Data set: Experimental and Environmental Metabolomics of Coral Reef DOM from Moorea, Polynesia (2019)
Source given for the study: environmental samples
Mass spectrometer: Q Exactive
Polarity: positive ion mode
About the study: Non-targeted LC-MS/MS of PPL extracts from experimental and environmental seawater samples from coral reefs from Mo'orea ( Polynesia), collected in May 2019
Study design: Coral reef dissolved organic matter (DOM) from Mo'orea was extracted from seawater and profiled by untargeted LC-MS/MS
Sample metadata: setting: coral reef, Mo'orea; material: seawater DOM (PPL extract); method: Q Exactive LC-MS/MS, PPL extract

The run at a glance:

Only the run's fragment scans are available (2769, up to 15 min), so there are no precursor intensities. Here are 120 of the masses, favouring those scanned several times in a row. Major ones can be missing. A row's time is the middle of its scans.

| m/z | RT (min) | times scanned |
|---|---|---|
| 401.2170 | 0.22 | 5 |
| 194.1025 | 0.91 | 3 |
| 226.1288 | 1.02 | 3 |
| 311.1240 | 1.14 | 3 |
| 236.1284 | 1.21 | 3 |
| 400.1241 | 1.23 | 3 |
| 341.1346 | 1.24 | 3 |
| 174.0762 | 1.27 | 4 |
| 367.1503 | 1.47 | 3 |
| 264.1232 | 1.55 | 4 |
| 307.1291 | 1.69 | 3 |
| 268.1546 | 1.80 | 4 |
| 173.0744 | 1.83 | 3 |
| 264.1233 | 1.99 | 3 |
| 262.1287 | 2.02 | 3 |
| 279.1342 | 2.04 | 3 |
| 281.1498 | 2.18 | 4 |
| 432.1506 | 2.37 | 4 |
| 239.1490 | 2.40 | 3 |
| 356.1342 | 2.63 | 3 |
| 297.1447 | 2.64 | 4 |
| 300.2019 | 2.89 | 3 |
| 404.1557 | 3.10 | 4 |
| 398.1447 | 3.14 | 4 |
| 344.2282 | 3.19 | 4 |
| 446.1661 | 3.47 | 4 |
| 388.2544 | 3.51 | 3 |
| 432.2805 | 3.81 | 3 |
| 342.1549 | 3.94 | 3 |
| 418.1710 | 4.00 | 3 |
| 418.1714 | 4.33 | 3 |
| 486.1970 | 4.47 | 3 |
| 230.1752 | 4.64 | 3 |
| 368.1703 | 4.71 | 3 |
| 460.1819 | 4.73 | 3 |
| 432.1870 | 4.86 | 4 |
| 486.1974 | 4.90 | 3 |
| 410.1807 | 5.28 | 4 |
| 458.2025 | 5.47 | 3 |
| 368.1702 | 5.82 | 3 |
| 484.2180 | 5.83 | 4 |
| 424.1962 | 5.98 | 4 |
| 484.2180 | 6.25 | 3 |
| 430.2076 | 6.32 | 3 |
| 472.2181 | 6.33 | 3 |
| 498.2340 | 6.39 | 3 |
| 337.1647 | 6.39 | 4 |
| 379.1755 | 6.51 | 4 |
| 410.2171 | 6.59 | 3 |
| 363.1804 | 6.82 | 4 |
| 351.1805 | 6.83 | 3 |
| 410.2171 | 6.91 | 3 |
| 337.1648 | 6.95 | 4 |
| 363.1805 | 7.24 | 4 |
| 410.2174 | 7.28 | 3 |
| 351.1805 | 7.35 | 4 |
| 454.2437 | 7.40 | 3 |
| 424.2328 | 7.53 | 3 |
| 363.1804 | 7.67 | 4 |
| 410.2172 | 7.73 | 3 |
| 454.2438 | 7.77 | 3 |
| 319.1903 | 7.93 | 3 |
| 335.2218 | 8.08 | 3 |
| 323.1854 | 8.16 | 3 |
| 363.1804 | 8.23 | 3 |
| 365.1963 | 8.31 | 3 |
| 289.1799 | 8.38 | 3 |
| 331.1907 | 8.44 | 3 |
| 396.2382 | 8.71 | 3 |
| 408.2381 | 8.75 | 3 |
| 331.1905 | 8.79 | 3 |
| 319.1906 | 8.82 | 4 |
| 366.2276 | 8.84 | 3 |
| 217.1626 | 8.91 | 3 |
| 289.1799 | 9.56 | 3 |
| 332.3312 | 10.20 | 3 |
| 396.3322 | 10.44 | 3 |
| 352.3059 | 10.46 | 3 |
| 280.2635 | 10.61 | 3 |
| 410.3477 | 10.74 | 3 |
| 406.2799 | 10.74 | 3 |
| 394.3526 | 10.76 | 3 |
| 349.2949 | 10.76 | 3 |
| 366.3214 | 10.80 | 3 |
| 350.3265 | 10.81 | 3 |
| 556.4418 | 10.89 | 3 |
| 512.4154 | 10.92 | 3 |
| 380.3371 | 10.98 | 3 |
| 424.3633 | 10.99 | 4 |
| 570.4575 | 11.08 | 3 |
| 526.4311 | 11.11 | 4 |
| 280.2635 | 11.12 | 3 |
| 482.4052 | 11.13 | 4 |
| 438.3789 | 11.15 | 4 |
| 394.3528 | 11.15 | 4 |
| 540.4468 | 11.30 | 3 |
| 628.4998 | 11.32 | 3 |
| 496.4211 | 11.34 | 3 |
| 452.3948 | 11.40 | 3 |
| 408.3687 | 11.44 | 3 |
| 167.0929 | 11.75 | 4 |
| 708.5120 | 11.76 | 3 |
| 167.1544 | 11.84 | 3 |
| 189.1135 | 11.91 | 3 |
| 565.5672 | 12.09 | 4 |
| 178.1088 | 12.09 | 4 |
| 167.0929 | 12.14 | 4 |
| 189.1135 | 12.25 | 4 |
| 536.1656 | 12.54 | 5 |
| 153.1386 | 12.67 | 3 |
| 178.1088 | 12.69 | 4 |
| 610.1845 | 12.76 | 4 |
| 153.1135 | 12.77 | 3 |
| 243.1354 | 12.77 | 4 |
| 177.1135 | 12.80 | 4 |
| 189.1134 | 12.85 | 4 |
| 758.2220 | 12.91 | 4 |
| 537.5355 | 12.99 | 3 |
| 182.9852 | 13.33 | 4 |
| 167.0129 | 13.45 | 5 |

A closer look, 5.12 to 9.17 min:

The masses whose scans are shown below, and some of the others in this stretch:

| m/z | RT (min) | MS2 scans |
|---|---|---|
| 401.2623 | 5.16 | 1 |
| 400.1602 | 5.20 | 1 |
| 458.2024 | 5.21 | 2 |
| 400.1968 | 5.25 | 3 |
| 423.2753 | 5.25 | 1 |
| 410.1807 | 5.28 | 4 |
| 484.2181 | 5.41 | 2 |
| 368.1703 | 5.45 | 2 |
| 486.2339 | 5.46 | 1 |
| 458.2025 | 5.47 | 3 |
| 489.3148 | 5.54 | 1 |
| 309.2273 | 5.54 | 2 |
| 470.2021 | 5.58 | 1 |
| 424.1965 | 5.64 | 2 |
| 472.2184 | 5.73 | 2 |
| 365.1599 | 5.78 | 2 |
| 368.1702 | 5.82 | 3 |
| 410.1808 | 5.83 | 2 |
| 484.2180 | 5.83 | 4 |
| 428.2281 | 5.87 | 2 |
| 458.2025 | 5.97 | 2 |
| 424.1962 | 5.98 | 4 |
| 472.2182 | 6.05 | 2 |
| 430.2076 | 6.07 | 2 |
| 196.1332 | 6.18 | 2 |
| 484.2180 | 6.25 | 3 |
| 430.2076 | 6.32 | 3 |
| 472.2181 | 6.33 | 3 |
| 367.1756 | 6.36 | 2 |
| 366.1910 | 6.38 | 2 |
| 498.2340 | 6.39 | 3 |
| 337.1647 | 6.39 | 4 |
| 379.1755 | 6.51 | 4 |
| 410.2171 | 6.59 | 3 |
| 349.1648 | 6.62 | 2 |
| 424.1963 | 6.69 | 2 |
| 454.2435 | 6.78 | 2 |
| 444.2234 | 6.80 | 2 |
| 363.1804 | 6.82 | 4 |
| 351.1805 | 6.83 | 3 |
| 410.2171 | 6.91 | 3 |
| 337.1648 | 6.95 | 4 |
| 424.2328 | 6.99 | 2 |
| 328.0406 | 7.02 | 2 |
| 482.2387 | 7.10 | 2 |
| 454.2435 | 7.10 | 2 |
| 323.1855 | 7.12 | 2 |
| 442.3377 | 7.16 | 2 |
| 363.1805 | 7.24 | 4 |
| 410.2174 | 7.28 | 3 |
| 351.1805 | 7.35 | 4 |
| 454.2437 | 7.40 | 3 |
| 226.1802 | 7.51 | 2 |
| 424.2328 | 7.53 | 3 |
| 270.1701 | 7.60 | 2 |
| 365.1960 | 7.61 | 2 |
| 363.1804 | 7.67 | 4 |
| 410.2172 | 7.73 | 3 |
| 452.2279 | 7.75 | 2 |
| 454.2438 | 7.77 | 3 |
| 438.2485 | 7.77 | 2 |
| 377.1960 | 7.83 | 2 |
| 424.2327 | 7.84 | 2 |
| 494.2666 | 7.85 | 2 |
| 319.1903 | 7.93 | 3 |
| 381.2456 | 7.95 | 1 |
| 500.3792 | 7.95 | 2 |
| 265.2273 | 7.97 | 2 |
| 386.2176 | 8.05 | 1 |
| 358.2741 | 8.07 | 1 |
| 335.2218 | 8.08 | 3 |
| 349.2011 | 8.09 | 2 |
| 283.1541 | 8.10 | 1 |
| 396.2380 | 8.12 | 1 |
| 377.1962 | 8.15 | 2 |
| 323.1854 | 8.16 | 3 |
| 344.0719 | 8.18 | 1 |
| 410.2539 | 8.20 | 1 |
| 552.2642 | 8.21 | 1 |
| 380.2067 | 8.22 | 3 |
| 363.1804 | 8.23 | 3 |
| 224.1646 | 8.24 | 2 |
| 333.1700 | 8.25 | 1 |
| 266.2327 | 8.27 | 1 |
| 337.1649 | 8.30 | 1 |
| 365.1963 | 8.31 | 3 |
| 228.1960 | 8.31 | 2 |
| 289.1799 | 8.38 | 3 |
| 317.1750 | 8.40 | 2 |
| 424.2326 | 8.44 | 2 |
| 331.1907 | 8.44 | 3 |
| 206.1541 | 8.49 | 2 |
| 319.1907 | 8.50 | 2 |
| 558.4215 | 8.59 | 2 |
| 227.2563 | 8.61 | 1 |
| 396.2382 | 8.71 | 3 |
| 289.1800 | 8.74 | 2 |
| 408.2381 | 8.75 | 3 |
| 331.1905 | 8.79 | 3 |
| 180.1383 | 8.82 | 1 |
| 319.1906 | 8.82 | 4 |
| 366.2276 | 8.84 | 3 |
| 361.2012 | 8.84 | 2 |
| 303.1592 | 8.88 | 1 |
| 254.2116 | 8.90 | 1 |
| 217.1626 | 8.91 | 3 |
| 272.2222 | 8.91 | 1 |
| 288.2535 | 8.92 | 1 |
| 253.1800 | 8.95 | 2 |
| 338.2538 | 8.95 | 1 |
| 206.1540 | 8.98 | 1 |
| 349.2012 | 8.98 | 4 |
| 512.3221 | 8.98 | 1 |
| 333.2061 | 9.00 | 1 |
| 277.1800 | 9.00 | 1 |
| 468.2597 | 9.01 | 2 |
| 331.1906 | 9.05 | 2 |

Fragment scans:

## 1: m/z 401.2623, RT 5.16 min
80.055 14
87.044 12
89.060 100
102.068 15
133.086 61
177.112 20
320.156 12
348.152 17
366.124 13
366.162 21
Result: Small ions: 133.086 C6H13O3+, 89.060 C4H9O2+, 87.044 C4H7O2+. Often a marker: 133.086 (polyethylene glycol unit), 89.060 (polyethylene glycol unit); isomers are possible.

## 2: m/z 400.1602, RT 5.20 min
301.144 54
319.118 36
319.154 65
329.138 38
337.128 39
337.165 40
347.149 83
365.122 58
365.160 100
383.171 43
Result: Likely formula C18H22O9 ([M+NH4]+, ion C18H26NO9+).
Annotated peaks: 365.122 C18H21O8+ (loss of H2O + NH3) | 337.128 C17H21O7+ (loss of CH5NO2) | 319.118 C17H19O6+

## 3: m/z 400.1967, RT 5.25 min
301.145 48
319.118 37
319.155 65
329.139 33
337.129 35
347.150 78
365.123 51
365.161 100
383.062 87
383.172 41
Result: Likely formula C19H26O8 ([M+NH4]+, ion C19H30NO8+).
Annotated peaks: 383.172 C19H27O8+ (loss of NH3) | 347.150 C19H23O6+ (loss of 2 H2O + NH3) | 337.129 C17H21O7+ | 329.139 C19H21O5+ | 319.155 C18H23O5+ | 319.118 C17H19O6+ | 301.145 C18H21O4+

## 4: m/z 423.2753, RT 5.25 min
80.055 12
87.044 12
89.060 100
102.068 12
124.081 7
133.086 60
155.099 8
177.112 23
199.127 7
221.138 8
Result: Ranked ion formulas (unconfirmed): C24H39O6+ 0.09. Small ions: 133.086 C6H13O3+, 89.060 C4H9O2+, 87.044 C4H7O2+. Often a marker: 133.086 (polyethylene glycol unit), 89.060 (polyethylene glycol unit); isomers are possible.

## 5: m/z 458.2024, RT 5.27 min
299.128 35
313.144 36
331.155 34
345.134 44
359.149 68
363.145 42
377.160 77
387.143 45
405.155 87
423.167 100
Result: Likely formula C21H28O10 ([M+NH4]+, ion C21H32NO10+).
Annotated peaks: 405.155 C21H25O8+ (loss of 2 H2O + NH3) | 387.143 C21H23O7+ | 377.160 C20H25O7+ | 363.145 C19H23O7+ | 359.149 C20H23O6+ | 345.134 C19H21O6+ | 331.155 C19H23O5+ | 313.144 C19H21O4+ | 299.128 C18H19O4+

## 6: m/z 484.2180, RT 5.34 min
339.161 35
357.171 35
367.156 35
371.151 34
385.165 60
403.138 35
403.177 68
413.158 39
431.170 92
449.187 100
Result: Likely formula C23H30O10 ([M+NH4]+, ion C23H34NO10+).

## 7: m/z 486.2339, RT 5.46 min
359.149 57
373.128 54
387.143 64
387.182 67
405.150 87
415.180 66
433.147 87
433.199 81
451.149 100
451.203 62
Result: Composition C23H36NO10+; not identified further.
Annotated peaks: 387.182 C22H27O6+ | 387.143 C21H23O7+ | 373.128 C20H21O7+ | 359.149 C20H23O6+

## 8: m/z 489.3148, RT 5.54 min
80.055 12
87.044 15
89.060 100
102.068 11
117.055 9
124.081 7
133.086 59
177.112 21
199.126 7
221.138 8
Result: Small ions: 133.086 C6H13O3+, 117.055 C5H9O3+, 89.060 C4H9O2+, 87.044 C4H7O2+. Often a marker: 133.086 (polyethylene glycol unit), 89.060 (polyethylene glycol unit); isomers are possible.

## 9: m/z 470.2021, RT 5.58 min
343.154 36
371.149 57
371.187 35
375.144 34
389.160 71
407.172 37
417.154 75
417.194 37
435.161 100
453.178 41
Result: Likely formula C22H28O10 ([M+NH4]+, ion C22H32NO10+).
Annotated peaks: 417.154 C22H25O8+ (loss of 2 H2O + NH3) | 389.160 C21H25O7+ | 375.144 C20H23O7+ | 371.149 C21H23O6+ | 343.154 C20H23O5+

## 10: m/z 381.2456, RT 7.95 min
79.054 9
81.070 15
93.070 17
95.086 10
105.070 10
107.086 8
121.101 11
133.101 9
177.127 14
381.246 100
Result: Ranked ion formulas (unconfirmed): C22H37O3S+ 0.42. Small ions: 133.101 C10H13+, 121.101 C9H13+, 107.086 C8H11+, 105.070 C8H9+, 95.086 C7H11+, 93.070 C7H9+, 81.070 C6H9+, 79.054 C6H7+.

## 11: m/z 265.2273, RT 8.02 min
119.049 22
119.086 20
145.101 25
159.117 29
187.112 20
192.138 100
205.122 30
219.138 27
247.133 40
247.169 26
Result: Small ions: 119.086 C9H11+.

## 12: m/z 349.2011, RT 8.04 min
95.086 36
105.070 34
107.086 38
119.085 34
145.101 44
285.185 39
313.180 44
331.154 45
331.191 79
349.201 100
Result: Likely formula C20H28O5 ([M+H]+, ion C20H29O5+).
Annotated peaks: 349.201 C20H29O5+ precursor | 331.191 C20H27O4+ (loss of H2O) | 313.180 C20H25O3+ (loss of 2 H2O) | 285.185 C19H25O2+ (loss of CH2O2 + H2O) | 145.101 C11H13+ | 119.085 C9H11+ | 107.086 C8H11+ | 105.070 C8H9+ | 95.086 C7H11+
Ranked candidates for C20H28O5 [M+H]+: Tricholomalide A, C=C1COC2C3C(=O)CC(C(C)C)C3(C)CC3OC(=O)CC3(C)C12O (0.06) | CC(C)C12C=C3C(O)CC4C5(C)CCC(OC5=O)C4(C)C3(CC1)OO2 (0.04) | something else (0.90)

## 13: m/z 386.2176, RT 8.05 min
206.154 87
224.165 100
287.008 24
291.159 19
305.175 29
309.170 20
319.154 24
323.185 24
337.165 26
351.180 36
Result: Likely formula C19H31NO7 ([M+H]+, ion C19H32NO7+).
Annotated peaks: 351.180 C19H27O6+ (loss of H2O + NH3) | 337.165 C18H25O6+ | 323.185 C18H27O5+ (loss of CH5NO2) | 319.154 C18H23O5+ | 309.170 C17H25O5+ (loss of C2H7NO2) | 305.175 C18H25O4+ | 291.159 C17H23O4+ | 224.165 C13H22NO2+ (loss of C6H10O5) | 206.154 C13H20NO+ (loss of C6H12O6)

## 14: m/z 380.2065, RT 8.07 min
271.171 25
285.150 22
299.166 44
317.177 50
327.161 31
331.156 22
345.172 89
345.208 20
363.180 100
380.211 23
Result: Composition C20H30NO6+; not identified further. A better scan would help confirm this.

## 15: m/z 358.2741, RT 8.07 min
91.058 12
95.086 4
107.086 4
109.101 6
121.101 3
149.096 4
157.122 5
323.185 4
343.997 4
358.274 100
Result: Small ions: 157.122 C9H17O2+, 149.096 C10H13O+, 121.101 C9H13+, 109.101 C8H13+, 107.086 C8H11+, 95.086 C7H11+.

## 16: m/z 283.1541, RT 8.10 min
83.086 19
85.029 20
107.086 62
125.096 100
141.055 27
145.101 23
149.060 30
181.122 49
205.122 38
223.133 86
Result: Likely formula C15H22O5 ([M+H]+, ion C15H23O5+).
Annotated peaks: 223.133 C13H19O3+ (loss of C2H4O2) | 205.122 C13H17O2+ (loss of C2H6O3) | 181.122 C11H17O2+ (loss of C4H6O3) | 149.060 C9H9O2+ (loss of C6H14O3) | 145.101 C11H13+ (loss of C4H10O5) | 141.055 C7H9O3+ (loss of C8H14O2) | 125.096 C8H13O+ (loss of C7H10O4) | 107.086 C8H11+ (loss of C7H12O5) | 85.029 C4H5O2+ (loss of C11H18O3) | 83.086 C6H11+

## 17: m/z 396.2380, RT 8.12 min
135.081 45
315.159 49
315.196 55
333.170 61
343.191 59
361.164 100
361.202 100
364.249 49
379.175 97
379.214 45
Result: Composition C21H34NO6+; not identified further.
Annotated peaks: 361.202 C21H29O5+ (loss of H2O + NH3) | 343.191 C21H27O4+ (loss of 2 H2O + NH3) | 333.170 C19H25O5+ | 315.196 C20H27O3+ | 315.159 C19H23O4+ | 135.081 C9H11O+

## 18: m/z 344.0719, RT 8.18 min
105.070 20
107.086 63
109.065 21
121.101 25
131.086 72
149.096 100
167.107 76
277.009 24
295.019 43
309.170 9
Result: Ranked ion formulas (unconfirmed): C15H19ClNO4S+ 0.09. Small ions: 131.086 C10H11+, 121.101 C9H13+, 109.065 C7H9O+, 107.086 C8H11+, 105.070 C8H9+.

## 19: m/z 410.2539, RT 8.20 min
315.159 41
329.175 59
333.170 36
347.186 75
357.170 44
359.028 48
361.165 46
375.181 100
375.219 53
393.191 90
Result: Likely formula C22H32O6 ([M+NH4]+, ion C22H36NO6+).
Annotated peaks: 347.186 C20H27O5+ | 333.170 C19H25O5+ | 329.175 C20H25O4+ | 315.159 C19H23O4+

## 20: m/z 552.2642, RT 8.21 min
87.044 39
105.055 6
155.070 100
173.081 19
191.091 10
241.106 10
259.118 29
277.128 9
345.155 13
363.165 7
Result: [M+NH4]+ of C24H38O13, probably CC(O)CC(=O)OC(C)CC(=O)OC(C)CC(=O)OC(C)CC(=O)OC(C)CC(=O)OC(C)CC(=O)O. Class: Carboxylic acids and derivatives.
Annotated peaks: 363.165 C16H27O9+ (loss of C8H15NO4) | 345.155 C16H25O8+ | 277.128 C12H21O7+ | 259.118 C12H19O6+ | 241.106 C12H17O5+ | 191.091 C8H15O5+ | 173.081 C8H13O4+ | 155.070 C8H11O3+ | 105.055 C4H9O3+ | 87.044 C4H7O2+
Ranked candidates for C24H38O13 [M+NH4]+: CC(O)CC(=O)OC(C)CC(=O)OC(C)CC(=O)OC(C)CC(=O)OC(C)CC(=O)OC(C)CC(=O)O (0.74) | something else (0.26)

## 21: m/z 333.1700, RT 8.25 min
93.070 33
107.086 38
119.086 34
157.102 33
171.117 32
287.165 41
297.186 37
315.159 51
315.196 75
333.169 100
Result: Composition C19H25O5+; not identified further.
Annotated peaks: 333.169 C19H25O5+ precursor | 315.159 C19H23O4+ (loss of H2O) | 287.165 C18H23O3+ (loss of CH2O2) | 171.117 C13H15+ (loss of C6H10O5) | 157.102 C12H13+ (loss of C7H12O5) | 119.086 C9H11+ | 107.086 C8H11+ | 93.070 C7H9+

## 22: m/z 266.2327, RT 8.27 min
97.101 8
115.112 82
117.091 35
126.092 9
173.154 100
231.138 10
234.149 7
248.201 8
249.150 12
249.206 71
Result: Tentatively Tri(propylene glycol) butyl ether, CCCCOCC(C)OCC(C)OCC(C)O (C13H28O4, [M+NH4]+).
Annotated peaks: 249.206 C13H29O4+ (loss of NH3) | 173.154 C10H21O2+ | 117.091 C6H13O2+ | 115.112 C7H15O+ | 97.101 C7H13+
Ranked candidates for C13H28O4 [M+NH4]+: Tri(propylene glycol) butyl ether, CCCCOCC(C)OCC(C)OCC(C)O (0.68) | 3-[3-(3-butoxypropoxy)propoxy]propan-1-ol, CCCCOCCCOCCCOCCCO (0.08) | something else (0.24)

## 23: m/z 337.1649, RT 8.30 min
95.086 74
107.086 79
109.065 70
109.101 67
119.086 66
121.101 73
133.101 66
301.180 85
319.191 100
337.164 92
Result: Likely formula C18H24O6 ([M+H]+, ion C18H25O6+).
Annotated peaks: 337.164 C18H25O6+ precursor | 133.101 C10H13+ | 121.101 C9H13+ | 119.086 C9H11+ | 109.101 C8H13+ | 109.065 C7H9O+ | 107.086 C8H11+ | 95.086 C7H11+

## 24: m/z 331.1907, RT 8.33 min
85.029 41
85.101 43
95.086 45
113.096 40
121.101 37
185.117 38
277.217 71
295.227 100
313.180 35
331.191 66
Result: Composition C20H27O4+; not identified further.
Annotated peaks: 331.191 C20H27O4+ precursor | 313.180 C20H25O3+ (loss of H2O) | 185.117 C10H17O3+ (loss of C10H10O) | 121.101 C9H13+ | 113.096 C7H13O+ | 95.086 C7H11+ | 85.101 C6H13+ | 85.029 C4H5O2+

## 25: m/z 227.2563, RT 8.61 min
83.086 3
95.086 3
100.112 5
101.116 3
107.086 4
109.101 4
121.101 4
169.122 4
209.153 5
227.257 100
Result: Composition C15H32N+; not identified further. What was isolated is the M+1 isotope of that ion.

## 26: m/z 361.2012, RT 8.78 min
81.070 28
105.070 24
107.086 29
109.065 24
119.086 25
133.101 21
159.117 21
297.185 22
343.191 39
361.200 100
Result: Composition C21H29O5+; not identified further.
Annotated peaks: 361.200 C21H29O5+ precursor | 343.191 C21H27O4+ (loss of H2O) | 297.185 C20H25O2+ (loss of CH2O2 + H2O) | 159.117 C12H15+ | 133.101 C10H13+ | 119.086 C9H11+ | 109.065 C7H9O+ | 107.086 C8H11+ | 105.070 C8H9+ | 81.070 C6H9+

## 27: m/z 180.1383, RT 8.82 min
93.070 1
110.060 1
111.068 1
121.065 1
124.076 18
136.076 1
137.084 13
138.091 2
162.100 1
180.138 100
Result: Composition C11H18NO+; not identified further.
Annotated peaks: 180.138 C11H18NO+ precursor | 138.091 C8H12NO+ (loss of C3H6) | 137.084 C8H11NO+• | 124.076 C7H10NO+ (loss of C4H8) | 110.060 C6H8NO+ (loss of C5H10)

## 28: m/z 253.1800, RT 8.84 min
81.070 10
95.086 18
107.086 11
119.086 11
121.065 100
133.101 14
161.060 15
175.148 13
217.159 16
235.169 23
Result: Composition C15H25O3+; not identified further.
Annotated peaks: 235.169 C15H23O2+ (loss of H2O) | 217.159 C15H21O+ (loss of 2 H2O) | 175.148 C13H19+ (loss of C2H6O3) | 133.101 C10H13+ (loss of C5H12O3) | 121.065 C8H9O+ (loss of C7H16O2) | 119.086 C9H11+ (loss of C6H14O3) | 107.086 C8H11+ (loss of C7H14O3) | 95.086 C7H11+ (loss of C8H14O3) | 81.070 C6H9+ (loss of C9H16O3)

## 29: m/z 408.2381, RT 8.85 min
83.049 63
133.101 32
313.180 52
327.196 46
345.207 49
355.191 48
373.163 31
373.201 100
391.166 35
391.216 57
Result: Likely formula C22H30O6 ([M+NH4]+, ion C22H34NO6+).
Annotated peaks: 373.201 C22H29O5+ (loss of H2O + NH3) | 355.191 C22H27O4+ (loss of 2 H2O + NH3) | 345.207 C21H29O4+ (loss of CH5NO2) | 327.196 C21H27O3+ | 313.180 C20H25O3+ | 133.101 C10H13+ | 83.049 C5H7O+

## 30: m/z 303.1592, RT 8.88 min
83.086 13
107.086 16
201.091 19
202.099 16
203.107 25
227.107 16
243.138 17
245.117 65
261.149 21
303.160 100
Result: Composition C18H23O4+; not identified further.
Annotated peaks: 303.160 C18H23O4+ precursor | 261.149 C16H21O3+ (loss of C2H2O) | 245.117 C15H17O3+ (loss of C3H6O) | 243.138 C16H19O2+ (loss of C2H4O2) | 227.107 C15H15O2+ (loss of C3H8O2) | 203.107 C13H15O2+ (loss of C5H8O2) | 202.099 C13H14O2+• | 201.091 C13H13O2+ (loss of C5H10O2) | 107.086 C8H11+ (loss of C10H12O4) | 83.086 C6H11+

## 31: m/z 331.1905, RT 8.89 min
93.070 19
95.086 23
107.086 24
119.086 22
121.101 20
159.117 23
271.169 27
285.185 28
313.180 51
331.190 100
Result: Composition C20H27O4+; not identified further.
Annotated peaks: 331.190 C20H27O4+ precursor | 313.180 C20H25O3+ (loss of H2O) | 285.185 C19H25O2+ (loss of CH2O2) | 271.169 C18H23O2+ (loss of C2H4O2) | 159.117 C12H15+ (loss of C8H12O4) | 121.101 C9H13+ | 119.086 C9H11+ | 107.086 C8H11+ | 95.086 C7H11+ | 93.070 C7H9+

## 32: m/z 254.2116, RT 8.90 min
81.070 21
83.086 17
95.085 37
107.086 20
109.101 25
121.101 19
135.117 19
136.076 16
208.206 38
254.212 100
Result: Composition C15H28NO2+; not identified further.
Annotated peaks: 254.212 C15H28NO2+ precursor | 208.206 C14H26N+ (loss of CH2O2) | 136.076 C8H10NO+ | 135.117 C10H15+ (loss of C5H13NO2) | 121.101 C9H13+ (loss of C6H15NO2) | 109.101 C8H13+ (loss of C7H15NO2) | 107.086 C8H11+ (loss of C7H17NO2) | 95.085 C7H11+ (loss of C8H17NO2) | 83.086 C6H11+ (loss of C9H17NO2) | 81.070 C6H9+ (loss of C9H19NO2)

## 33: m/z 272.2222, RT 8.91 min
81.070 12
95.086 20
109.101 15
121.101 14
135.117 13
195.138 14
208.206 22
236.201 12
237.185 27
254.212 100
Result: Likely formula C15H29NO3 ([M+H]+, ion C15H30NO3+).
Annotated peaks: 254.212 C15H28NO2+ (loss of H2O) | 237.185 C15H25O2+ (loss of H2O + NH3) | 236.201 C15H26NO+ (loss of 2 H2O) | 208.206 C14H26N+ (loss of CH2O2 + H2O) | 195.138 C12H19O2+ | 135.117 C10H15+ | 121.101 C9H13+ | 109.101 C8H13+ (loss of C7H17NO3) | 95.086 C7H11+ (loss of C8H19NO3) | 81.070 C6H9+ (loss of C9H21NO3)
Ranked candidates for C15H29NO3 [M+H]+: 15-amino-15-oxopentadecanoic acid, NC(=O)CCCCCCCCCCCCCC(=O)O (in silico) (0.16) | something else (0.84)

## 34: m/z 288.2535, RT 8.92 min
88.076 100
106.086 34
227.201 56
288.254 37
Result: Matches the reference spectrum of Lauryl diethanolamide. Formula C16H33NO3, ion [M+H]+, structure C(CC)CCCCCCCCC(=O)N(CCO)CCO. Chain isomers are possible.
Annotated peaks: 288.254 C16H34NO3+ precursor | 227.201 C14H27O2+ (loss of C2H7NO) | 106.086 C4H12NO2+ (loss of C12H22O) | 88.076 C4H10NO+

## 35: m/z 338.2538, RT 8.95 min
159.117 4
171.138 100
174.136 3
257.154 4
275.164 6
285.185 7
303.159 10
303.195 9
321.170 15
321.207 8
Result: Likely formula C16H32O6 ([M+NH4]+, ion C16H36NO6+). Class: Fatty Acyls.
Annotated peaks: 171.138 C10H19O2+
Ranked candidates for C16H32O6 [M+NH4]+: 2-[2-[2-(2-hydroxyethoxy)ethoxy]ethoxy]ethyl octanoate, CCCCCCCC(=O)OCCOCCOCCOCCO (0.27) | something else (0.73)

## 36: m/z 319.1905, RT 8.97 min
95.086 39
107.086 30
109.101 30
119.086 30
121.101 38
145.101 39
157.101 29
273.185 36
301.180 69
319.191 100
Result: Level 3: related to the [M+H]+ ion of parthenolide, C=C1C(=O)OC2C1CCC(C)=CCCC1(C)OC21, with +C4H6O (+70.0419 Da). That gives C19H26O4 ([M+H]+). The link is tentative.
Annotated peaks: 319.191 C19H27O4+ precursor | 301.180 C19H25O3+ (loss of H2O) | 273.185 C18H25O2+ (loss of CH2O2) | 157.101 C12H13+ (loss of C7H14O4) | 145.101 C11H13+ (loss of C8H14O4) | 121.101 C9H13+ (loss of C10H14O4) | 119.086 C9H11+ | 109.101 C8H13+ | 107.086 C8H11+ | 95.086 C7H11+

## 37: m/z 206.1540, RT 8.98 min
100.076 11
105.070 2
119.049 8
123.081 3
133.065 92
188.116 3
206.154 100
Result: Likely formula C13H19NO ([M+H]+, ion C13H20NO+).
Annotated peaks: 206.154 C13H20NO+ precursor | 133.065 C9H9O+ (loss of C4H11N) | 119.049 C8H7O+ (loss of C5H13N) | 100.076 C5H10NO+ (loss of C8H10)

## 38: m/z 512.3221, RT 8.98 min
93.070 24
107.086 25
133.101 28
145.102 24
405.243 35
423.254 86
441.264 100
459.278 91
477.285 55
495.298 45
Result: Likely formula C27H42O8 ([M+NH4]+, ion C27H46NO8+).
Annotated peaks: 477.285 C27H41O7+ (loss of H2O + NH3) | 441.264 C27H37O5+ | 423.254 C27H35O4+ | 145.102 C11H13+ | 133.101 C10H13+ | 107.086 C8H11+ | 93.070 C7H9+

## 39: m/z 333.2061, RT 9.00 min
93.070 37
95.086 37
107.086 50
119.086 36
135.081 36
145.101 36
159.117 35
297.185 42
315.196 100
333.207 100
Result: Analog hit: 12,15-dihydroxy-7-methyl-8-oxabicyclo[11.3.0]hexadeca-2,10-dien-9-one | CC1CCCC=CC2CC(O)CC2C(O)C=CC(=O)O1 | [M+H-H2O]+ | delta +70.0419 | +C4H6O. That gives C20H29O4+. Treat the relationship as a lead only.
Annotated peaks: 333.207 C20H29O4+ precursor | 315.196 C20H27O3+ (loss of H2O) | 297.185 C20H25O2+ (loss of 2 H2O) | 159.117 C12H15+ (loss of C8H14O4) | 145.101 C11H13+ (loss of C9H16O4) | 135.081 C9H11O+ (loss of C11H18O3) | 119.086 C9H11+ | 107.086 C8H11+ | 95.086 C7H11+ | 93.070 C7H9+

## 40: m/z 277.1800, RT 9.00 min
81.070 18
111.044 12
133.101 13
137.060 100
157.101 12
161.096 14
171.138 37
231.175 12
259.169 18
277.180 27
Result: Composition C17H25O3+; not identified further.
Annotated peaks: 277.180 C17H25O3+ precursor | 259.169 C17H23O2+ (loss of H2O) | 231.175 C16H23O+ (loss of CH2O2) | 171.138 C10H19O2+ (loss of C7H6O) | 161.096 C11H13O+ (loss of C6H12O2) | 157.101 C12H13+ (loss of C5H12O3) | 137.060 C8H9O2+ (loss of C9H16O) | 133.101 C10H13+ (loss of C7H12O3) | 111.044 C6H7O2+ (loss of C11H18O) | 81.070 C6H9+ (loss of C11H16O3)

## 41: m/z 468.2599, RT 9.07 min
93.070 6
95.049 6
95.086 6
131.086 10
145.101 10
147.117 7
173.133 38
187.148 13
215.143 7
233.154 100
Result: Likely formula C24H34O8 ([M+NH4]+, ion C24H38NO8+).
Annotated peaks: 233.154 C15H21O2+ | 215.143 C15H19O+ | 187.148 C14H19+ | 173.133 C13H17+ | 147.117 C11H15+ | 145.101 C11H13+ | 131.086 C10H11+ | 95.086 C7H11+ | 95.049 C6H7O+ | 93.070 C7H9+

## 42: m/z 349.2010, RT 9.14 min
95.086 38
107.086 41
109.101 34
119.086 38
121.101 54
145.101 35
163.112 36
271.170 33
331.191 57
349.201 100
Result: Composition C20H29O5+; not identified further.
Annotated peaks: 349.201 C20H29O5+ precursor | 331.191 C20H27O4+ (loss of H2O) | 271.170 C18H23O2+ (loss of C2H6O3) | 163.112 C11H15O+ (loss of C9H14O4) | 145.101 C11H13+ | 121.101 C9H13+ | 119.086 C9H11+ | 109.101 C8H13+ | 107.086 C8H11+ | 95.086 C7H11+

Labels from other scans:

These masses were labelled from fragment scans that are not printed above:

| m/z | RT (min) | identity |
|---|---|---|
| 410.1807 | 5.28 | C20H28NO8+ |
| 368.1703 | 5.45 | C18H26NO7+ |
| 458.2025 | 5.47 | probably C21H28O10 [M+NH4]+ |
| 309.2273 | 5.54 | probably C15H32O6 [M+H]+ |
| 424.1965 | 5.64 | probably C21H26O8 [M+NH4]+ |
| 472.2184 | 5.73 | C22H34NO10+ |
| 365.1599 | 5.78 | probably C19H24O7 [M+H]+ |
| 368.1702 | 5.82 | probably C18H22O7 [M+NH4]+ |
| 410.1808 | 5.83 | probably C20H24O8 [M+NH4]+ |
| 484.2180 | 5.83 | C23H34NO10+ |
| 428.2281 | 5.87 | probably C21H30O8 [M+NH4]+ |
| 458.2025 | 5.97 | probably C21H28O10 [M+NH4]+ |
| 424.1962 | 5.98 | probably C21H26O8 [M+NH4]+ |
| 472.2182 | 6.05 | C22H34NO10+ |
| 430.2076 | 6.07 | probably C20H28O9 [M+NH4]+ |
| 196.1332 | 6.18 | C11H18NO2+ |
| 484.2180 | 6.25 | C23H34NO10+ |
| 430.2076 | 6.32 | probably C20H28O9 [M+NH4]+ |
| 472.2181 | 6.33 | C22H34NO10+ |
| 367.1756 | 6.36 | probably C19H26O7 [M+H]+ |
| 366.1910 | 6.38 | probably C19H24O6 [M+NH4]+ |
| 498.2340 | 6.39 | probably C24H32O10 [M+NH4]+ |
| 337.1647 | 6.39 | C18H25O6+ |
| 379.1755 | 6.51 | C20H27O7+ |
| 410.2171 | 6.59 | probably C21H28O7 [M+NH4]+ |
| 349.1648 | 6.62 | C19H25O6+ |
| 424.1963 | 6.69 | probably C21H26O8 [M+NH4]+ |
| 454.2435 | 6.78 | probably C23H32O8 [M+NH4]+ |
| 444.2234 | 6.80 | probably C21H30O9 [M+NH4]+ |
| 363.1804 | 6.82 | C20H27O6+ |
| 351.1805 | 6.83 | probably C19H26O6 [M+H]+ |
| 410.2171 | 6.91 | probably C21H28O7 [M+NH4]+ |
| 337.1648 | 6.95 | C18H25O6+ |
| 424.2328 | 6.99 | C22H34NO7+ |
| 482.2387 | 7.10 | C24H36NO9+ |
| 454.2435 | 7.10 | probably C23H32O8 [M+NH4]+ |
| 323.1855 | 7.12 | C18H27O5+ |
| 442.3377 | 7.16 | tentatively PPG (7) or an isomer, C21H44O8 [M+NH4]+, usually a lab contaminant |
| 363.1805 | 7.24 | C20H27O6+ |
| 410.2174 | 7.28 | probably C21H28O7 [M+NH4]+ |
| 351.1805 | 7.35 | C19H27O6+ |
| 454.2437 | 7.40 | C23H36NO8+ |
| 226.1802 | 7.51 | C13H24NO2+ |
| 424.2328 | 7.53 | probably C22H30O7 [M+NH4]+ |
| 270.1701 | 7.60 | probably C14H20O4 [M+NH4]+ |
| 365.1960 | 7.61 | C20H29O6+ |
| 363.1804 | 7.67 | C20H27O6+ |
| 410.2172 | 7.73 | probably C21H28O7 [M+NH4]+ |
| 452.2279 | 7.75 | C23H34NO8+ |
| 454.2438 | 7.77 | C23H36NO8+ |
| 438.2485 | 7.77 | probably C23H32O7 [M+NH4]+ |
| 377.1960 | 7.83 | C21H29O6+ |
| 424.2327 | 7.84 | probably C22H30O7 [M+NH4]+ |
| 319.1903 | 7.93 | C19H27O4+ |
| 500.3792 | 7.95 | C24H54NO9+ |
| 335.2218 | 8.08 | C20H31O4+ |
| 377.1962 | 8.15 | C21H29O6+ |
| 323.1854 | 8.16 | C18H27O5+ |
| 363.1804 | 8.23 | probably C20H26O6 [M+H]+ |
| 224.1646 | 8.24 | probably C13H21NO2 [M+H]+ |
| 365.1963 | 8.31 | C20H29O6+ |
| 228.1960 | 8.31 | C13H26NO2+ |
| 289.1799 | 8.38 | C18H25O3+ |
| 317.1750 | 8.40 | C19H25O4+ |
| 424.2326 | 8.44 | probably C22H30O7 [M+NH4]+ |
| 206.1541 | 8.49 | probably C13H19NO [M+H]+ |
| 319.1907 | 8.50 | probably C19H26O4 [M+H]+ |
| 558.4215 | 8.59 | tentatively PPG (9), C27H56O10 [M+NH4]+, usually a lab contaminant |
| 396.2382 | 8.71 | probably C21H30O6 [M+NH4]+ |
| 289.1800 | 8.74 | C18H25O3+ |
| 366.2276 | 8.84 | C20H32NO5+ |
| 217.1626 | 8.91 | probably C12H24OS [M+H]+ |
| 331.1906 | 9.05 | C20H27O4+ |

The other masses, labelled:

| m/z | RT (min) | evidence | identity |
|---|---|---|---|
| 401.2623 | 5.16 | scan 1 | unassigned |
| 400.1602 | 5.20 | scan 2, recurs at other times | probably C18H22O9 [M+NH4]+ (perhaps background, or a peak's tail) |
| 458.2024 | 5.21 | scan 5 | probably C21H28O10 [M+NH4]+ |
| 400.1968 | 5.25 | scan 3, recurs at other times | probably C19H26O8 [M+NH4]+ (perhaps background, or a peak's tail) |
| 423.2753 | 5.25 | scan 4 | unassigned |
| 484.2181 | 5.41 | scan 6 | probably C23H30O10 [M+NH4]+ |
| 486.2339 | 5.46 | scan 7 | C23H36NO10+ |
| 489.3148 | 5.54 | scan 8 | unassigned |
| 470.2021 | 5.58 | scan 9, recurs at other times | probably C22H28O10 [M+NH4]+ (perhaps background, or a peak's tail) |
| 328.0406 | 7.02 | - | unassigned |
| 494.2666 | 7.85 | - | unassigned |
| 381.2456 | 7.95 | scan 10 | unassigned |
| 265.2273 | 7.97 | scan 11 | unassigned |
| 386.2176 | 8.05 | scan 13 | probably C19H31NO7 [M+H]+ |
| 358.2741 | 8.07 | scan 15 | unassigned |
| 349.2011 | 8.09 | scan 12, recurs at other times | probably C20H28O5 [M+H]+ (perhaps background, or a peak's tail) |
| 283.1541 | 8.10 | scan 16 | probably C15H22O5 [M+H]+ |
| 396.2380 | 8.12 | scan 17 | C21H34NO6+ |
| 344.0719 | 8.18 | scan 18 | unassigned |
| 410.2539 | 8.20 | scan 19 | probably C22H32O6 [M+NH4]+ |
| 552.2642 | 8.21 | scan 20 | likely CC(O)CC(=O)OC(C)CC(=O)OC(C)CC(=O)OC(C)CC(=O)OC(C)CC(=O)OC(C)CC(=O)O, C24H38O13 [M+NH4]+, usually a lab contaminant |
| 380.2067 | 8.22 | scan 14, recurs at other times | probably C20H30NO6+ (perhaps background, or a peak's tail) |
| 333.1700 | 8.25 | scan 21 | C19H25O5+ |
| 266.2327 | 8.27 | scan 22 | tentatively Tri(propylene glycol) butyl ether, C13H28O4 [M+NH4]+, usually a lab contaminant |
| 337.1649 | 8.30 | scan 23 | probably C18H24O6 [M+H]+ |
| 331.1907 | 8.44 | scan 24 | C20H27O4+ |
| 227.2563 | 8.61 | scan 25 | perhaps an isotope peak of C15H32N+ |
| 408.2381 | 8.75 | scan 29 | probably C22H30O6 [M+NH4]+ |
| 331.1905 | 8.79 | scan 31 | C20H27O4+ |
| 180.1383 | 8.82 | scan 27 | C11H18NO+ |
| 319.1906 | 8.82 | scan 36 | probably C19H26O4 [M+H]+ |
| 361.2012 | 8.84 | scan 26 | C21H29O5+ |
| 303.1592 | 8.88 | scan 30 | C18H23O4+ |
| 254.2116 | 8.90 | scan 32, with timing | probably [M+H-H2O]+ of the molecule that gives 272.2222 (C15H29NO3) |
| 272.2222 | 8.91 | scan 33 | probably C15H29NO3 [M+H]+ |
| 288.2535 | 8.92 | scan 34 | putatively Lauryl diethanolamide or an isomer, C16H33NO3 [M+H]+, usually a lab contaminant |
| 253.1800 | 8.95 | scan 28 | C15H25O3+ |
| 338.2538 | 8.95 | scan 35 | probably C16H32O6 [M+NH4]+ |
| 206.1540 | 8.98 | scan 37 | probably C13H19NO [M+H]+ |
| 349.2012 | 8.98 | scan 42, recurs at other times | C20H29O5+ (perhaps background, or a peak's tail) |
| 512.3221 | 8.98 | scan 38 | probably C27H42O8 [M+NH4]+ |
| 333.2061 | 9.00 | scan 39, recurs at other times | C20H29O4+ (perhaps background, or a peak's tail) |
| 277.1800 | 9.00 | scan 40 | C17H25O3+ |
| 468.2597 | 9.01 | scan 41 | probably C24H34O8 [M+NH4]+ |

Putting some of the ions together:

- At 8.91 min, 2 masses probably come from one molecule, C15H29NO3: 272.2222 [M+H]+ and 254.2116 [M+H-H2O]+.